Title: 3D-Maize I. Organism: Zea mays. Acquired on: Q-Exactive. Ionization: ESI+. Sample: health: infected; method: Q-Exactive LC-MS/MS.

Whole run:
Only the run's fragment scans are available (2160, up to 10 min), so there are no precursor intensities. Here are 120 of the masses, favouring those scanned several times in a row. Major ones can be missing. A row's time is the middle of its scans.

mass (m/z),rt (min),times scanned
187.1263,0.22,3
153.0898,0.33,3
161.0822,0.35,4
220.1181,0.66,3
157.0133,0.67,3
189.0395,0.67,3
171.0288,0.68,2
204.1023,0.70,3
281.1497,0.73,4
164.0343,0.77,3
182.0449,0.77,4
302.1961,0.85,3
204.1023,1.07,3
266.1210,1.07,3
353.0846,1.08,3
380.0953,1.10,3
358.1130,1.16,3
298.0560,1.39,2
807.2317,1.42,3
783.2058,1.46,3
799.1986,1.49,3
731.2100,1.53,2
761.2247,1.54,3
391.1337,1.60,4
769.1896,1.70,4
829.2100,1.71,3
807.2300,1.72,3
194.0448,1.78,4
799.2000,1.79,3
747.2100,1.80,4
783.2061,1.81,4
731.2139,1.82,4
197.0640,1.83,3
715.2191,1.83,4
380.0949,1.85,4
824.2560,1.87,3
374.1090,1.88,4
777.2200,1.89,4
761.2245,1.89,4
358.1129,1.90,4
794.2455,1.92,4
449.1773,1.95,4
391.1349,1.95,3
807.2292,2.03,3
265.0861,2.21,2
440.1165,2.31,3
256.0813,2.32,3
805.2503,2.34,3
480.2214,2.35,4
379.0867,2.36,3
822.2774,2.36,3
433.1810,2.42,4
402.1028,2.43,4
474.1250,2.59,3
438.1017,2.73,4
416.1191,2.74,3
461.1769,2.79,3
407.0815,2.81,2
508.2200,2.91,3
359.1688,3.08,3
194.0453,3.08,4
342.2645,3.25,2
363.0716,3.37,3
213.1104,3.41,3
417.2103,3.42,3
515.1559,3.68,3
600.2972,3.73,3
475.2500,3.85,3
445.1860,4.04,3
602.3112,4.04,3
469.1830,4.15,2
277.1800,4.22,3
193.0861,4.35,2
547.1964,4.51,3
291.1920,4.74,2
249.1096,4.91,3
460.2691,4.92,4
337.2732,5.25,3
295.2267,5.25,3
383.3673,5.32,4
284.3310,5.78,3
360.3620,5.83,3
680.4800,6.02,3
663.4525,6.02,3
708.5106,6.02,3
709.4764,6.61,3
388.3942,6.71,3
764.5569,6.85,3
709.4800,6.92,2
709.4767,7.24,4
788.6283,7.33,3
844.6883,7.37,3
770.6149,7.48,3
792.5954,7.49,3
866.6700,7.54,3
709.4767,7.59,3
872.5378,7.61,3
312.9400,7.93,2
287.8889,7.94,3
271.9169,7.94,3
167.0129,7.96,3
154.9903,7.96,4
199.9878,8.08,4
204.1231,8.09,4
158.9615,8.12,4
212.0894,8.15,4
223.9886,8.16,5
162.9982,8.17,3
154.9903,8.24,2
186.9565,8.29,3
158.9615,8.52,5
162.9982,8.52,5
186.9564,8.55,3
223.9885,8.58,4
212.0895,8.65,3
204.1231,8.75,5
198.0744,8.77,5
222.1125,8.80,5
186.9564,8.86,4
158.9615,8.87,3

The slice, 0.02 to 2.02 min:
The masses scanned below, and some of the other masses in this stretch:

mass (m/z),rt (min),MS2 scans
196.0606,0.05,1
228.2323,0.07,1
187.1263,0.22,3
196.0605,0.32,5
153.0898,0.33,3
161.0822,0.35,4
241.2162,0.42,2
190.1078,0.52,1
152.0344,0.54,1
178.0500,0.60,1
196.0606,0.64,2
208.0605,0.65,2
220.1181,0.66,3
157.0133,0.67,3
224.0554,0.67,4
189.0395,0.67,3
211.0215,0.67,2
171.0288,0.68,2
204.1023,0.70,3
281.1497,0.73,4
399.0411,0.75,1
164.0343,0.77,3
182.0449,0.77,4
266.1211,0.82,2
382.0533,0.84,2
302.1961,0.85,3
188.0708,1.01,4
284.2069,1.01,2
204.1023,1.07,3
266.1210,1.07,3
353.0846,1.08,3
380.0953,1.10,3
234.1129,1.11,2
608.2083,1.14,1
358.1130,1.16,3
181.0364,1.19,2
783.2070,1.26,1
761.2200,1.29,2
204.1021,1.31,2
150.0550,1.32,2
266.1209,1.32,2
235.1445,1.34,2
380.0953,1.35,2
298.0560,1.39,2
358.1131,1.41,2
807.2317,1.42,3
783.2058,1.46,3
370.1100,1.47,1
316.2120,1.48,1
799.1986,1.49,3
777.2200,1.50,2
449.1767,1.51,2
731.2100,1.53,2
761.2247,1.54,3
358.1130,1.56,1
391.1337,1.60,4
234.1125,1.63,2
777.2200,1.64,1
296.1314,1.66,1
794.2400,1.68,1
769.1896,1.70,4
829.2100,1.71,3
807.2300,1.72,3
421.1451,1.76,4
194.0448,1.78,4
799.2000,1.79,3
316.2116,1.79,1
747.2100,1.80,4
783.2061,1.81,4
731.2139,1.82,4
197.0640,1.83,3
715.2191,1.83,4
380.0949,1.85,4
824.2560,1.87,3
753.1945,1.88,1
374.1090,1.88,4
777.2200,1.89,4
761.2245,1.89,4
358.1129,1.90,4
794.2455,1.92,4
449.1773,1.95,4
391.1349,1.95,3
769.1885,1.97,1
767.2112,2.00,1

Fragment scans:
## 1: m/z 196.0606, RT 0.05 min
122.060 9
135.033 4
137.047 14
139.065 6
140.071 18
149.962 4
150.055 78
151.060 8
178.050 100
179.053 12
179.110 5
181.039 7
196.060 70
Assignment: Likely formula C9H9NO4 ([M+H]+, ion C9H10NO4+).
Peaks: 122.060: C7H8NO+ loss of C2H2O3; 137.047: C7H7NO2+•; 140.071: C7H10NO2+ loss of C2O2; 150.055: C8H8NO2+ loss of CH2O2; 178.050: C9H8NO3+ loss of H2O; 196.060: C9H10NO4+ (precursor)
Structure candidates for C9H9NO4 [M+H]+, most likely first: 2-Hydroxy-7-methoxy-2H-1,4-benzoxazin-3(4H)-one, COc1ccc2c(c1)OC(O)C(=O)N2: 0.37; something else: 0.63

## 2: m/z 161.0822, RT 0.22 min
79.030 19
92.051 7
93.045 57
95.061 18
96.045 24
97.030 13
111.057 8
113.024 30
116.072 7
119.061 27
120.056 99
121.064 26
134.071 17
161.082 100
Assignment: Ion formula C8H9N4+; adduct and structure open.
Peaks: 79.030: C4H3N2+ loss of C4H6N2; 92.051: C6H6N+ loss of C2H3N3; 93.045: C5H5N2+ loss of C3H4N2; 95.061: C5H7N2+ loss of C3H2N2; 119.061: C7H7N2+ loss of CH2N2; 120.056: C6H6N3+ loss of C2H3N; 121.064: C6H7N3+•; 134.071: C7H8N3+ loss of HCN; 161.082: C8H9N4+ (precursor)

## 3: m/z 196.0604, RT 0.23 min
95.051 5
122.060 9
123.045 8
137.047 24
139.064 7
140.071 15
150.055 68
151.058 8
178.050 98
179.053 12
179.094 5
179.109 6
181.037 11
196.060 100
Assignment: Likely formula C9H9NO4 ([M+H]+, ion C9H10NO4+).
Peaks: 122.060: C7H8NO+ loss of C2H2O3; 123.045: C7H7O2+ loss of C2H3NO2; 137.047: C7H7NO2+•; 140.071: C7H10NO2+ loss of C2O2; 150.055: C8H8NO2+ loss of CH2O2; 178.050: C9H8NO3+ loss of H2O; 181.037: C8H7NO4+•; 196.060: C9H10NO4+ (precursor)
Structure candidates for C9H9NO4 [M+H]+, most likely first: 2-Hydroxy-7-methoxy-2H-1,4-benzoxazin-3(4H)-one, COc1ccc2c(c1)OC(O)C(=O)N2: 0.37; something else: 0.63

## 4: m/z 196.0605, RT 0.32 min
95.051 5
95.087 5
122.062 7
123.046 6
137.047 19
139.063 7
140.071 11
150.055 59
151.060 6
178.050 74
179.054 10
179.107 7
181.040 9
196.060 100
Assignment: Likely formula C9H9NO4 ([M+H]+, ion C9H10NO4+).
Peaks: 137.047: C7H7NO2+•; 140.071: C7H10NO2+ loss of C2O2; 150.055: C8H8NO2+ loss of CH2O2; 178.050: C9H8NO3+ loss of H2O; 196.060: C9H10NO4+ (precursor)
Structure candidates for C9H9NO4 [M+H]+, most likely first: 2-Hydroxy-7-methoxy-2H-1,4-benzoxazin-3(4H)-one, COc1ccc2c(c1)OC(O)C(=O)N2: 0.37; something else: 0.63

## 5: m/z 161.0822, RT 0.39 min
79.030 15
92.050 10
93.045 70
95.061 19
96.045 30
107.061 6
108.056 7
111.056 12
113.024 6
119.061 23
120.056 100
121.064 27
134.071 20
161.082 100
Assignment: Ion formula C8H9N4+; adduct and structure open.
Peaks: 79.030: C4H3N2+ loss of C4H6N2; 92.050: C6H6N+ loss of C2H3N3; 93.045: C5H5N2+ loss of C3H4N2; 95.061: C5H7N2+ loss of C3H2N2; 107.061: C6H7N2+ loss of C2H2N2; 108.056: C5H6N3+ loss of C3H3N; 119.061: C7H7N2+ loss of CH2N2; 120.056: C6H6N3+ loss of C2H3N; 121.064: C6H7N3+•; 134.071: C7H8N3+ loss of HCN; 161.082: C8H9N4+ (precursor)

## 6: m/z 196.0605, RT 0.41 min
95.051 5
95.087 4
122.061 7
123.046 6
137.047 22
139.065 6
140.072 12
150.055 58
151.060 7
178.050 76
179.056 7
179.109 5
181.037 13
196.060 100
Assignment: Likely formula C9H9NO4 ([M+H]+, ion C9H10NO4+).
Peaks: 95.051: C6H7O+; 122.061: C7H8NO+ loss of C2H2O3; 137.047: C7H7NO2+•; 150.055: C8H8NO2+ loss of CH2O2; 178.050: C9H8NO3+ loss of H2O; 181.037: C8H7NO4+•; 196.060: C9H10NO4+ (precursor)
Structure candidates for C9H9NO4 [M+H]+, most likely first: 2-Hydroxy-7-methoxy-2H-1,4-benzoxazin-3(4H)-one, COc1ccc2c(c1)OC(O)C(=O)N2: 0.37; something else: 0.63

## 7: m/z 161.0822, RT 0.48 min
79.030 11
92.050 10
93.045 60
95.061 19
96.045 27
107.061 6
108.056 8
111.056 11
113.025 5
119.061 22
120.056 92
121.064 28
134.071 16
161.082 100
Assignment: Ion formula C8H9N4+; adduct and structure open.
Peaks: 79.030: C4H3N2+ loss of C4H6N2; 92.050: C6H6N+ loss of C2H3N3; 93.045: C5H5N2+ loss of C3H4N2; 95.061: C5H7N2+ loss of C3H2N2; 107.061: C6H7N2+ loss of C2H2N2; 108.056: C5H6N3+ loss of C3H3N; 119.061: C7H7N2+ loss of CH2N2; 120.056: C6H6N3+ loss of C2H3N; 121.064: C6H7N3+•; 134.071: C7H8N3+ loss of HCN; 161.082: C8H9N4+ (precursor)

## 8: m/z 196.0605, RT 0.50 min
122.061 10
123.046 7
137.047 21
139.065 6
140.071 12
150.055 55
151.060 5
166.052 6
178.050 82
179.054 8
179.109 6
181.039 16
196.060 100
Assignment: Likely formula C9H9NO4 ([M+H]+, ion C9H10NO4+).
Peaks: 122.061: C7H8NO+ loss of C2H2O3; 137.047: C7H7NO2+•; 140.071: C7H10NO2+ loss of C2O2; 150.055: C8H8NO2+ loss of CH2O2; 178.050: C9H8NO3+ loss of H2O; 196.060: C9H10NO4+ (precursor)
Structure candidates for C9H9NO4 [M+H]+, most likely first: 2-Hydroxy-7-methoxy-2H-1,4-benzoxazin-3(4H)-one, COc1ccc2c(c1)OC(O)C(=O)N2: 0.37; something else: 0.63

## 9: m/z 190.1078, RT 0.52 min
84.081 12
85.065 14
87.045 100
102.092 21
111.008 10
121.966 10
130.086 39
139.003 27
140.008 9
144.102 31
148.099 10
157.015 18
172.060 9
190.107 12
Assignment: Ion formula C8H16NO4+; adduct and structure open.
Peaks: 84.081: C5H10N+; 85.065: C5H9O+; 87.045: C4H7O2+; 102.092: C5H12NO+ loss of C3H4O3; 130.086: C6H12NO2+ loss of C2H4O2; 144.102: C7H14NO2+ loss of CH2O2; 190.107: C8H16NO4+ (precursor)

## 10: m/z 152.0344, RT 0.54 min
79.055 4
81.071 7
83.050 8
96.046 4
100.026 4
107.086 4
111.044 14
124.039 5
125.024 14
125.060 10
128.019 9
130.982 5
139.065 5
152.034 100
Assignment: Tentative composition C7H6NO3+. This spectrum alone may not be enough to confirm it.

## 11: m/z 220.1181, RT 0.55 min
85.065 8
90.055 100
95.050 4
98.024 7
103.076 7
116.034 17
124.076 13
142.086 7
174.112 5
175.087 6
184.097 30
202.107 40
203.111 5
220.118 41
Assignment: [M+H]+, C9H17NO5, OC(=O)CCNC(=O)C(O)C(C)(C)CO, pantothenic acid [level 2].
Peaks: 85.065: C5H9O+; 90.055: C3H8NO2+; 95.050: C6H7O+; 98.024: C4H4NO2+; 103.076: C5H11O2+; 116.034: C4H6NO3+; 124.076: C7H10NO+; 142.086: C7H12NO2+ loss of C2H6O3; 174.112: C8H16NO3+ loss of CH2O2; 184.097: C9H14NO3+ loss of 2 H2O; 202.107: C9H16NO4+ loss of H2O; 220.118: C9H18NO5+ (precursor)

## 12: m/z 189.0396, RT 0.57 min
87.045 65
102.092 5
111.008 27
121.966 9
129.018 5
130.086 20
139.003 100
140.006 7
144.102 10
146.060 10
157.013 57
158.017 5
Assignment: Likely formula C7H8O6 ([M+H]+, ion C7H9O6+).
Peaks: 87.045: C4H7O2+; 111.008: C5H3O3+ loss of C2H6O3; 129.018: C5H5O4+ loss of C2H4O2; 157.013: C6H5O5+ loss of CH4O
Structure candidates for C7H8O6 [M+H]+, most likely first: 2-(2-methoxy-2-oxoethylidene)butanedioic acid, COC(=O)C=C(CC(=O)O)C(=O)O: 0.26; 3-(methoxycarbonyl)pent-2-enedioic acid, COC(=O)C(=CC(=O)O)CC(=O)O: 0.13; something else: 0.61

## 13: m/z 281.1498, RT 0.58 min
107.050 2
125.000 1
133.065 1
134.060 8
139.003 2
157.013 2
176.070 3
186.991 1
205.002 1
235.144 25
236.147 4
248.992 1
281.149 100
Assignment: Tentative composition C14H21N2O4+.
Peaks: 107.050: C7H7O+; 125.000: C4HN2O3+; 133.065: C9H9O+; 134.060: C8H8NO+; 176.070: C10H10NO2+; 235.144: C13H19N2O2+ loss of CH2O2; 281.149: C14H21N2O4+ (precursor)
Structure candidates for C14H20N2O4 [M+H]+, most likely first: CCC(C)C(N=Cc1c(CO)cnc(C)c1O)C(=O)O: 0.17; Val-Tyr, CC(C)C(N)C(=O)NC(Cc1ccc(O)cc1)C(=O)O: 0.03; something else: 0.80

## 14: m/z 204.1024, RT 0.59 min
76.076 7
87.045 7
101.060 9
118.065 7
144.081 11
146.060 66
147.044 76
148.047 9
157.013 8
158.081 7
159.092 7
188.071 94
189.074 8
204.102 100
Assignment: Ion formula C12H14NO2+; adduct and structure open.
Peaks: 87.045: C4H7O2+; 101.060: C5H9O2+; 118.065: C8H8N+ loss of C4H6O2; 144.081: C10H10N+ loss of C2H4O2; 146.060: C9H8NO+ loss of C3H6O; 147.044: C9H7O2+ loss of C3H7N; 188.071: C11H10NO2+ loss of CH4; 204.102: C12H14NO2+ (precursor)
Structure candidates for C12H13NO2 [M+H]+, most likely first: N-cyclopropyl-3-(4-hydroxyphenyl)prop-2-enamide, O=C(C=Cc1ccc(O)cc1)NC1CC1: 0.45; 4-(5-hydroxy-1H-indol-3-yl)butan-2-one, CC(=O)CCc1c[nH]c2ccc(O)cc12: 0.05; 3-(4-hydroxyphenyl)-N-prop-2-enylprop-2-enamide, C=CCNC(=O)C=Cc1ccc(O)cc1: 0.05; something else: 0.45

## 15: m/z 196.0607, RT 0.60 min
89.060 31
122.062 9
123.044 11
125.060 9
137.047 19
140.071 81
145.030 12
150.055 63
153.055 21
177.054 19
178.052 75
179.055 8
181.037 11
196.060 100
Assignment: Likely formula C9H9NO4 ([M+H]+, ion C9H10NO4+).
Peaks: 123.044: C7H7O2+ loss of C2H3NO2; 125.060: C7H9O2+ loss of C2HNO2; 137.047: C7H7NO2+•; 140.071: C7H10NO2+ loss of C2O2; 150.055: C8H8NO2+ loss of CH2O2; 153.055: C8H9O3+ loss of HNCO; 181.037: C8H7NO4+•; 196.060: C9H10NO4+ (precursor)

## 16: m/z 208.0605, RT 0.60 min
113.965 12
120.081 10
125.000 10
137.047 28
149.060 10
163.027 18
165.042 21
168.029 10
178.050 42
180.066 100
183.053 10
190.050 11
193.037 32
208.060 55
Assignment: Tentative composition C10H10NO4+.
Peaks: 120.081: C8H10N+ loss of C2O4; 137.047: C7H7NO2+•; 149.060: C9H9O2+ loss of CHNO2; 163.027: C8H5NO3+•; 165.042: C8H7NO3+•; 168.029: C7H6NO4+ loss of C3H4; 178.050: C9H8NO3+ loss of CH2O; 180.066: C9H10NO3+ loss of CO; 183.053: C8H9NO4+•; 190.050: C10H8NO3+ loss of H2O; 193.037: C9H7NO4+•; 208.060: C10H10NO4+ (precursor)

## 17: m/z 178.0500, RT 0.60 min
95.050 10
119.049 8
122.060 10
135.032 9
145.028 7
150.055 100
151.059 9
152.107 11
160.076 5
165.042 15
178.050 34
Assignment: Ion formula C9H8NO3+; adduct and structure open.
Peaks: 95.050: C6H7O+ loss of C3HNO2; 119.049: C8H7O+ loss of CHNO2; 122.060: C7H8NO+ loss of C2O2; 150.055: C8H8NO2+ loss of CO; 165.042: C8H7NO3+•; 178.050: C9H8NO3+ (precursor)

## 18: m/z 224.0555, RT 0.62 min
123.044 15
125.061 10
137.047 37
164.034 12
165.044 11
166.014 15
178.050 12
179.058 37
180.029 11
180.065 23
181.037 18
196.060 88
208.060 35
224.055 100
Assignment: Ion formula C10H10NO5+; adduct and structure open.
Peaks: 123.044: C7H7O2+; 137.047: C7H7NO2+•; 164.034: C8H6NO3+ loss of C2H4O2; 166.014: C7H4NO4+ loss of C3H6O; 178.050: C9H8NO3+ loss of CH2O2; 179.058: C9H9NO3+•; 180.029: C8H6NO4+ loss of C2H4O; 180.065: C9H10NO3+ loss of CO2; 181.037: C8H7NO4+•; 196.060: C9H10NO4+ loss of CO; 224.055: C10H10NO5+ (precursor)

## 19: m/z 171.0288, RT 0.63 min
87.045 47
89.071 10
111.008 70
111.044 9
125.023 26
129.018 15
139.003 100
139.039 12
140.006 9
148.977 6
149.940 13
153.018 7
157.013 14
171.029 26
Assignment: Comes out with scan 12, and together they fit one molecule, C7H8O6, as [M+H]+ there and [M+H-H2O]+ here. That would make the ion C7H7O5+.
Peaks: 87.045: C4H7O2+ loss of C3O3; 111.008: C5H3O3+ loss of C2H4O2; 125.023: C6H5O3+ loss of CH2O2; 129.018: C5H5O4+ loss of C2H2O; 153.018: C7H5O4+ loss of H2O; 157.013: C6H5O5+ loss of CH2; 171.029: C7H7O5+ (precursor)

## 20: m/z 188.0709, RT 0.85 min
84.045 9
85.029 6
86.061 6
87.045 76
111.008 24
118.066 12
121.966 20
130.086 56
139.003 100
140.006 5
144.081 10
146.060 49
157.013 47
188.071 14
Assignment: Tentative composition C11H10NO2+. Possibly formed in the source. Some main peaks are unassigned, so the spectrum may be mixed.

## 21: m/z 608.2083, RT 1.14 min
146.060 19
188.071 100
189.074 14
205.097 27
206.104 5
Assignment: Tentative formulas, best first: C27H34N3O13+ 0.10.

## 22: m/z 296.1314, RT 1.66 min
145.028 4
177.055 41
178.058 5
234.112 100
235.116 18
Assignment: Likely formula C15H22NO3S ([M]+, ion C15H22NO3S+).
Peaks: 145.028: C9H5O2+; 177.055: C10H9O3+; 234.112: C13H16NO3+ loss of C2H6S
Structure candidates for C15H22NO3S [M]+, most likely first: COc1cc(C=CC(=O)NCCC[S+](C)C)ccc1O (in silico): 0.23; something else: 0.77

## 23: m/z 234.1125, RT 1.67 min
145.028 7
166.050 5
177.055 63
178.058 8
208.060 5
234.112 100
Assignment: Ion formula C13H16NO3+; adduct and structure open.
Peaks: 145.028: C9H5O2+ loss of C4H11NO; 166.050: C8H8NO3+ loss of C5H8; 177.055: C10H9O3+ loss of C3H7N; 234.112: C13H16NO3+ (precursor)

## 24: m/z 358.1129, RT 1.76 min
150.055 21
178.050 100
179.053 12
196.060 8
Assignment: [M+H]+ of C15H19NO9; probably HMBOA + O-Hex, COc1ccc2c(c1)OC(OC1OC(CO)C(O)C(O)C1O)C(=O)N2 or a near isomer.
Peaks: 150.055: C8H8NO2+; 178.050: C9H8NO3+; 196.060: C9H10NO4+

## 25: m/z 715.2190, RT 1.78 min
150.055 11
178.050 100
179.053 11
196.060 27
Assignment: Comes out with scan 24, and together they fit one molecule, C15H19NO9, as [M+H]+ there and [2M+H]+ here. The ion is then C30H39N2O18+.
Peaks: 150.055: C8H8NO2+; 178.050: C9H8NO3+; 196.060: C9H10NO4+

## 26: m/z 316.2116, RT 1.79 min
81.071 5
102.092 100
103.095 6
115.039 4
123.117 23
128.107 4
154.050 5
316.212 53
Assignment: Likely formula C16H29NO5 ([M+H]+, ion C16H30NO5+).
Peaks: 81.071: C6H9+; 102.092: C5H12NO+; 115.039: C5H7O3+; 123.117: C9H15+; 128.107: C7H14NO+; 154.050: C7H8NO3+; 316.212: C16H30NO5+ (precursor)
Structure candidates for C16H29NO5 [M+H]+, most likely first: COC(=O)CCC(=O)OCCN1C(C)(C)CC(O)CC1(C)C: 0.11; CC1(C)CC(OC(=O)CCCC(=O)O)CC(C)(C)N1CCO (in silico): 0.03; COC(=O)CCC(=O)OC1CC(C)(C)N(CCO)C(C)(C)C1 (in silico): 0.03; something else: 0.83

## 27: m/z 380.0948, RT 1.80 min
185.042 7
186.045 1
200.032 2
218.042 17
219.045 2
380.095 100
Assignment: Elutes with scan 24, and together they fit one molecule, C15H19NO9, as [M+H]+ there and [M+Na]+ here. [M+Na]+ of C15H19NO9; probably HMBOA + O-Hex, COc1ccc2c(c1)OC(OC1OC(CO)C(O)C(O)C1O)C(=O)N2 or a near isomer.
Peaks: 185.042: C6H10NaO5+; 200.032: C9H7NNaO3+; 218.042: C9H9NNaO4+; 380.095: C15H19NNaO9+ (precursor)

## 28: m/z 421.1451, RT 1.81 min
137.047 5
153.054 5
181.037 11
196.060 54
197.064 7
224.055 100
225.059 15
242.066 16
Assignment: [M+NH4]+ of C16H21NO11; probably COc1ccc2c(c1OC)OC(OC1OC(CO)C(O)C(O)C1O)C(=O)N2O or a near isomer.
Peaks: 153.054: C8H9O3+; 181.037: C8H7NO4+•; 196.060: C9H10NO4+; 224.055: C10H10NO5+; 242.066: C10H12NO6+

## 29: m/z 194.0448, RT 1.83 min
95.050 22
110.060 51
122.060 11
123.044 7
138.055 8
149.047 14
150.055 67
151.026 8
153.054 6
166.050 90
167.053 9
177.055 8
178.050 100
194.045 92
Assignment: Ion formula C9H8NO4+; adduct and structure open.
Peaks: 95.050: C6H7O+ loss of C3HNO3; 110.060: C6H8NO+ loss of C3O3; 122.060: C7H8NO+ loss of C2O3; 123.044: C7H7O2+ loss of C2HNO2; 138.055: C7H8NO2+ loss of C2O2; 149.047: C8H7NO2+•; 150.055: C8H8NO2+ loss of CO2; 166.050: C8H8NO3+ loss of CO; 194.045: C9H8NO4+ (precursor)

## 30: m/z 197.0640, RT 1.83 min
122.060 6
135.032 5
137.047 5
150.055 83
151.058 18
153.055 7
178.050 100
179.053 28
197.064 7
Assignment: Tentatively 2-Hydroxy-7-methoxy-2H-1,4-benzoxazin-3(4H)-one, COc1ccc2c(c1)OC(O)C(=O)N2 (C9H9NO4, [M+H]+). The selected precursor is its M+1 isotope peak.

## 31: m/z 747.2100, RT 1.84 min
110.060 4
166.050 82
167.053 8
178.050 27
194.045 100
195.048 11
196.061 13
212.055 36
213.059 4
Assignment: Tentative composition C30H39N2O20+.
Peaks: 110.060: C6H8NO+; 166.050: C8H8NO3+; 178.050: C9H8NO3+; 194.045: C9H8NO4+; 196.061: C9H10NO4+; 212.055: C9H10NO5+

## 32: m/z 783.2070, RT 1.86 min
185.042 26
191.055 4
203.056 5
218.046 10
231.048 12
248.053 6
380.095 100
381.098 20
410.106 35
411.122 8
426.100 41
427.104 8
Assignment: Tentative composition C31H40N2NaO20+. Another ion of the same compound would help confirm this.
Peaks: 191.055: C7H11O6+; 203.056: C8H11O6+; 218.046: C11H8NO4+; 248.053: C10H11NNaO5+

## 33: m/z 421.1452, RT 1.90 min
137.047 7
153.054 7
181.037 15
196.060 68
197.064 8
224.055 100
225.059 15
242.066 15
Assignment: [M+NH4]+ of C16H21NO11; probably COc1ccc2c(c1OC)OC(OC1OC(CO)C(O)C(O)C1O)C(=O)N2O or a near isomer.
Peaks: 153.054: C8H9O3+; 181.037: C8H7NO4+•; 196.060: C9H10NO4+; 224.055: C10H10NO5+; 242.066: C10H12NO6+

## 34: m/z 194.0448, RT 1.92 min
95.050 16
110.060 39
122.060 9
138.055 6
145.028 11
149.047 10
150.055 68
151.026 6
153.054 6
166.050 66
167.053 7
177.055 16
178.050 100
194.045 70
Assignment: Ion formula C9H8NO4+; adduct and structure open.
Peaks: 95.050: C6H7O+ loss of C3HNO3; 110.060: C6H8NO+ loss of C3O3; 122.060: C7H8NO+ loss of C2O3; 138.055: C7H8NO2+ loss of C2O2; 149.047: C8H7NO2+•; 150.055: C8H8NO2+ loss of CO2; 166.050: C8H8NO3+ loss of CO; 194.045: C9H8NO4+ (precursor)

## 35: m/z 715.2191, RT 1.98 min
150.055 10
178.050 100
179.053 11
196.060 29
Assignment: This mass peaks at the same time as that of scan 24, and together they fit one molecule, C15H19NO9, as [M+H]+ there and [2M+H]+ here. That would make the ion C30H39N2O18+.
Peaks: 150.055: C8H8NO2+; 178.050: C9H8NO3+; 196.060: C9H10NO4+

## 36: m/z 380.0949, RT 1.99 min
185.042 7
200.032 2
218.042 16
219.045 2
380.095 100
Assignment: This mass peaks at the same time as that of scan 24, and together they fit one molecule, C15H19NO9, as [M+H]+ there and [M+Na]+ here. [M+Na]+ of C15H19NO9; probably HMBOA + O-Hex, COc1ccc2c(c1)OC(OC1OC(CO)C(O)C(O)C1O)C(=O)N2 or a near isomer.
Peaks: 185.042: C6H10NaO5+; 200.032: C9H7NNaO3+; 218.042: C9H9NNaO4+; 380.095: C15H19NNaO9+ (precursor)

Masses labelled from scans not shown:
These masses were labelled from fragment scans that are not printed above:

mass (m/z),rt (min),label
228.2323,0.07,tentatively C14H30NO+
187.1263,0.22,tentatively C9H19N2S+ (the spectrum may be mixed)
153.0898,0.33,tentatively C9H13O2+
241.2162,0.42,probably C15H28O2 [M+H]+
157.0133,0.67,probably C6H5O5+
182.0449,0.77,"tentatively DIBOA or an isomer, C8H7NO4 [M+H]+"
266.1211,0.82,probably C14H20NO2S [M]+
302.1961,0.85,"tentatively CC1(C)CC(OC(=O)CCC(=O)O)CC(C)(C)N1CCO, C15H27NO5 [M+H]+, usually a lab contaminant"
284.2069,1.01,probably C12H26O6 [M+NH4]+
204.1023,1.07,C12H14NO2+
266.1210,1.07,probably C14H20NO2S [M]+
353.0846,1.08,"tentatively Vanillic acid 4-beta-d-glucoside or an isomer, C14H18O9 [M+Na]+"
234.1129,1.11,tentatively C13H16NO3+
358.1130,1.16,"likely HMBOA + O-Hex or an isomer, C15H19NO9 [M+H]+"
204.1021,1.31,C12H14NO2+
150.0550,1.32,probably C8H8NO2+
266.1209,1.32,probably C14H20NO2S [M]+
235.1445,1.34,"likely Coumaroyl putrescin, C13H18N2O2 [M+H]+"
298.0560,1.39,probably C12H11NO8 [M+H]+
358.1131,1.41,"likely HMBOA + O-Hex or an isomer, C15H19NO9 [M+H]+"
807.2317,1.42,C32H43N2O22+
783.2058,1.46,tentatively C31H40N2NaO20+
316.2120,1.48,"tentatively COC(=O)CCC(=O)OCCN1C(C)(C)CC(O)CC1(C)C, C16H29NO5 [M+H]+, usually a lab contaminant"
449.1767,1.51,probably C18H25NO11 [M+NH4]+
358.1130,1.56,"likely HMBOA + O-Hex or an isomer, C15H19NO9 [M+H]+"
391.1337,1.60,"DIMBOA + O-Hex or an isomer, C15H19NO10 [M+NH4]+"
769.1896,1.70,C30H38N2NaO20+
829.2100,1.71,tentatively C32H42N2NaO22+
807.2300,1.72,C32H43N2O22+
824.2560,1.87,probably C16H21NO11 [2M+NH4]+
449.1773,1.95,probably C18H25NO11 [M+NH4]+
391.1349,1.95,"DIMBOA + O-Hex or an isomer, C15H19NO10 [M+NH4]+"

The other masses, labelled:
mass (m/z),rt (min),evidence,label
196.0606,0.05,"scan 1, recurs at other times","probably C9H9NO4 [M+H]+ (perhaps background, or a peak's tail)"
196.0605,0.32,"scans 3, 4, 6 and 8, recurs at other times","probably C9H9NO4 [M+H]+ (perhaps background, or a peak's tail)"
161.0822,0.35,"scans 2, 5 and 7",C8H9N4+
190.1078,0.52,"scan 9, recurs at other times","C8H16NO4+ (perhaps background, or a peak's tail)"
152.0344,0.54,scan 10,tentatively C7H6NO3+
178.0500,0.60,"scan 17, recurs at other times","C9H8NO3+ (perhaps background, or a peak's tail)"
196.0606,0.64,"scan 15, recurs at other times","probably C9H9NO4 [M+H]+ (perhaps background, or a peak's tail)"
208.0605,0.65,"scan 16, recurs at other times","tentatively C10H10NO4+ (perhaps background, or a peak's tail)"
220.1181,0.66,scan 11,"putatively pantothenic acid, C9H17NO5 [M+H]+"
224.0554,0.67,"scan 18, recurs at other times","C10H10NO5+ (perhaps background, or a peak's tail)"
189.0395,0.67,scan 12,probably C7H8O6 [M+H]+
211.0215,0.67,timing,probably [M+Na]+ of the molecule that gives 189.0395 (C7H8O6)
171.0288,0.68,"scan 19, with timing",probably [M+H-H2O]+ of the molecule that gives 189.0395 (C7H8O6)
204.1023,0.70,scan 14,C12H14NO2+
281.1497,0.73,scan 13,tentatively C14H21N2O4+
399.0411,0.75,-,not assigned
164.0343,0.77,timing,probably [M+H-H2O]+ of the molecule that gives 182.0449 (tentatively DIBOA or an isomer)
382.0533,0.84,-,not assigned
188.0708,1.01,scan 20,tentatively C11H10NO2+ (the spectrum may be mixed)
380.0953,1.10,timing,probably [M+Na]+ of the molecule that gives 358.1130 (likely HMBOA + O-Hex or an isomer)
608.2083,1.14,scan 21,not assigned
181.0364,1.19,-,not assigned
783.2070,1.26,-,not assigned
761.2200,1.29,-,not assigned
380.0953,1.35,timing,probably [M+Na]+ of the molecule that gives 358.1131 (likely HMBOA + O-Hex or an isomer)
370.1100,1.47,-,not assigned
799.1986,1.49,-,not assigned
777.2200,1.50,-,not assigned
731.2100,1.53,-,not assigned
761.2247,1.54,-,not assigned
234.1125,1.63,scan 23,C13H16NO3+
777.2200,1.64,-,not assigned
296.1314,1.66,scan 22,probably C15H22NO3S [M]+
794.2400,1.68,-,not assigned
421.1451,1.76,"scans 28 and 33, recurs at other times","likely COc1ccc2c(c1OC)OC(OC1OC(CO)C(O)C(O)C1O)C(=O)N2O or an isomer, C16H21NO11 [M+NH4]+ (perhaps background, or a peak's tail)"
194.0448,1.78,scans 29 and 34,C9H8NO4+
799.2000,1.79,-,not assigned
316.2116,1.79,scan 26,probably C16H29NO5 [M+H]+
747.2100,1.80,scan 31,tentatively C30H39N2O20+
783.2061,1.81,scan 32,tentatively C31H40N2NaO20+
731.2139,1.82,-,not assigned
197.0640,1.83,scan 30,perhaps an isotope peak of C9H10NO4+
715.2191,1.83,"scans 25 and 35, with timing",probably [2M+H]+ of the molecule that gives 358.1129 (likely HMBOA + O-Hex or an isomer)
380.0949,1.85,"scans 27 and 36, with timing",probably [M+Na]+ of the molecule that gives 358.1129 (likely HMBOA + O-Hex or an isomer)
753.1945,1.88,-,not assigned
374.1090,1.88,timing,probably [M+H]+ of the molecule that gives 391.1349 (DIMBOA + O-Hex or an isomer)
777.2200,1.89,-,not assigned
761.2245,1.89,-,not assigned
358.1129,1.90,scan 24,"likely HMBOA + O-Hex or an isomer, C15H19NO9 [M+H]+"
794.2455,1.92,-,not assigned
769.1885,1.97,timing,probably [2M+Na]+ of the molecule that gives 391.1349 (DIMBOA + O-Hex or an isomer)
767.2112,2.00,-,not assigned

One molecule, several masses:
- At 0.67 min, 3 masses probably come from one molecule, C7H8O6: 189.0395 [M+H]+, 211.0215 [M+Na]+ and 171.0288 [M+H-H2O]+.
- At 0.77 min, 2 masses probably come from one molecule, tentatively DIBOA or an isomer (C8H7NO4): 182.0449 [M+H]+ and 164.0343 [M+H-H2O]+.
- At 1.16 min, 2 masses probably come from one molecule, likely HMBOA + O-Hex or an isomer (C15H19NO9): 358.1130 [M+H]+ and 380.0953 [M+Na]+.
- At 1.41 min, 2 masses probably come from one molecule, likely HMBOA + O-Hex or an isomer (C15H19NO9): 358.1131 [M+H]+ and 380.0953 [M+Na]+.
- At 1.90 min, 3 masses probably come from one molecule, likely HMBOA + O-Hex or an isomer (C15H19NO9): 358.1129 [M+H]+, 380.0949 [M+Na]+ and 715.2191 [2M+H]+.
- At 1.95 min, 3 masses probably come from one molecule, DIMBOA + O-Hex or an isomer (C15H19NO10): 391.1349 [M+NH4]+, 374.1090 [M+H]+ and 769.1885 [2M+Na]+.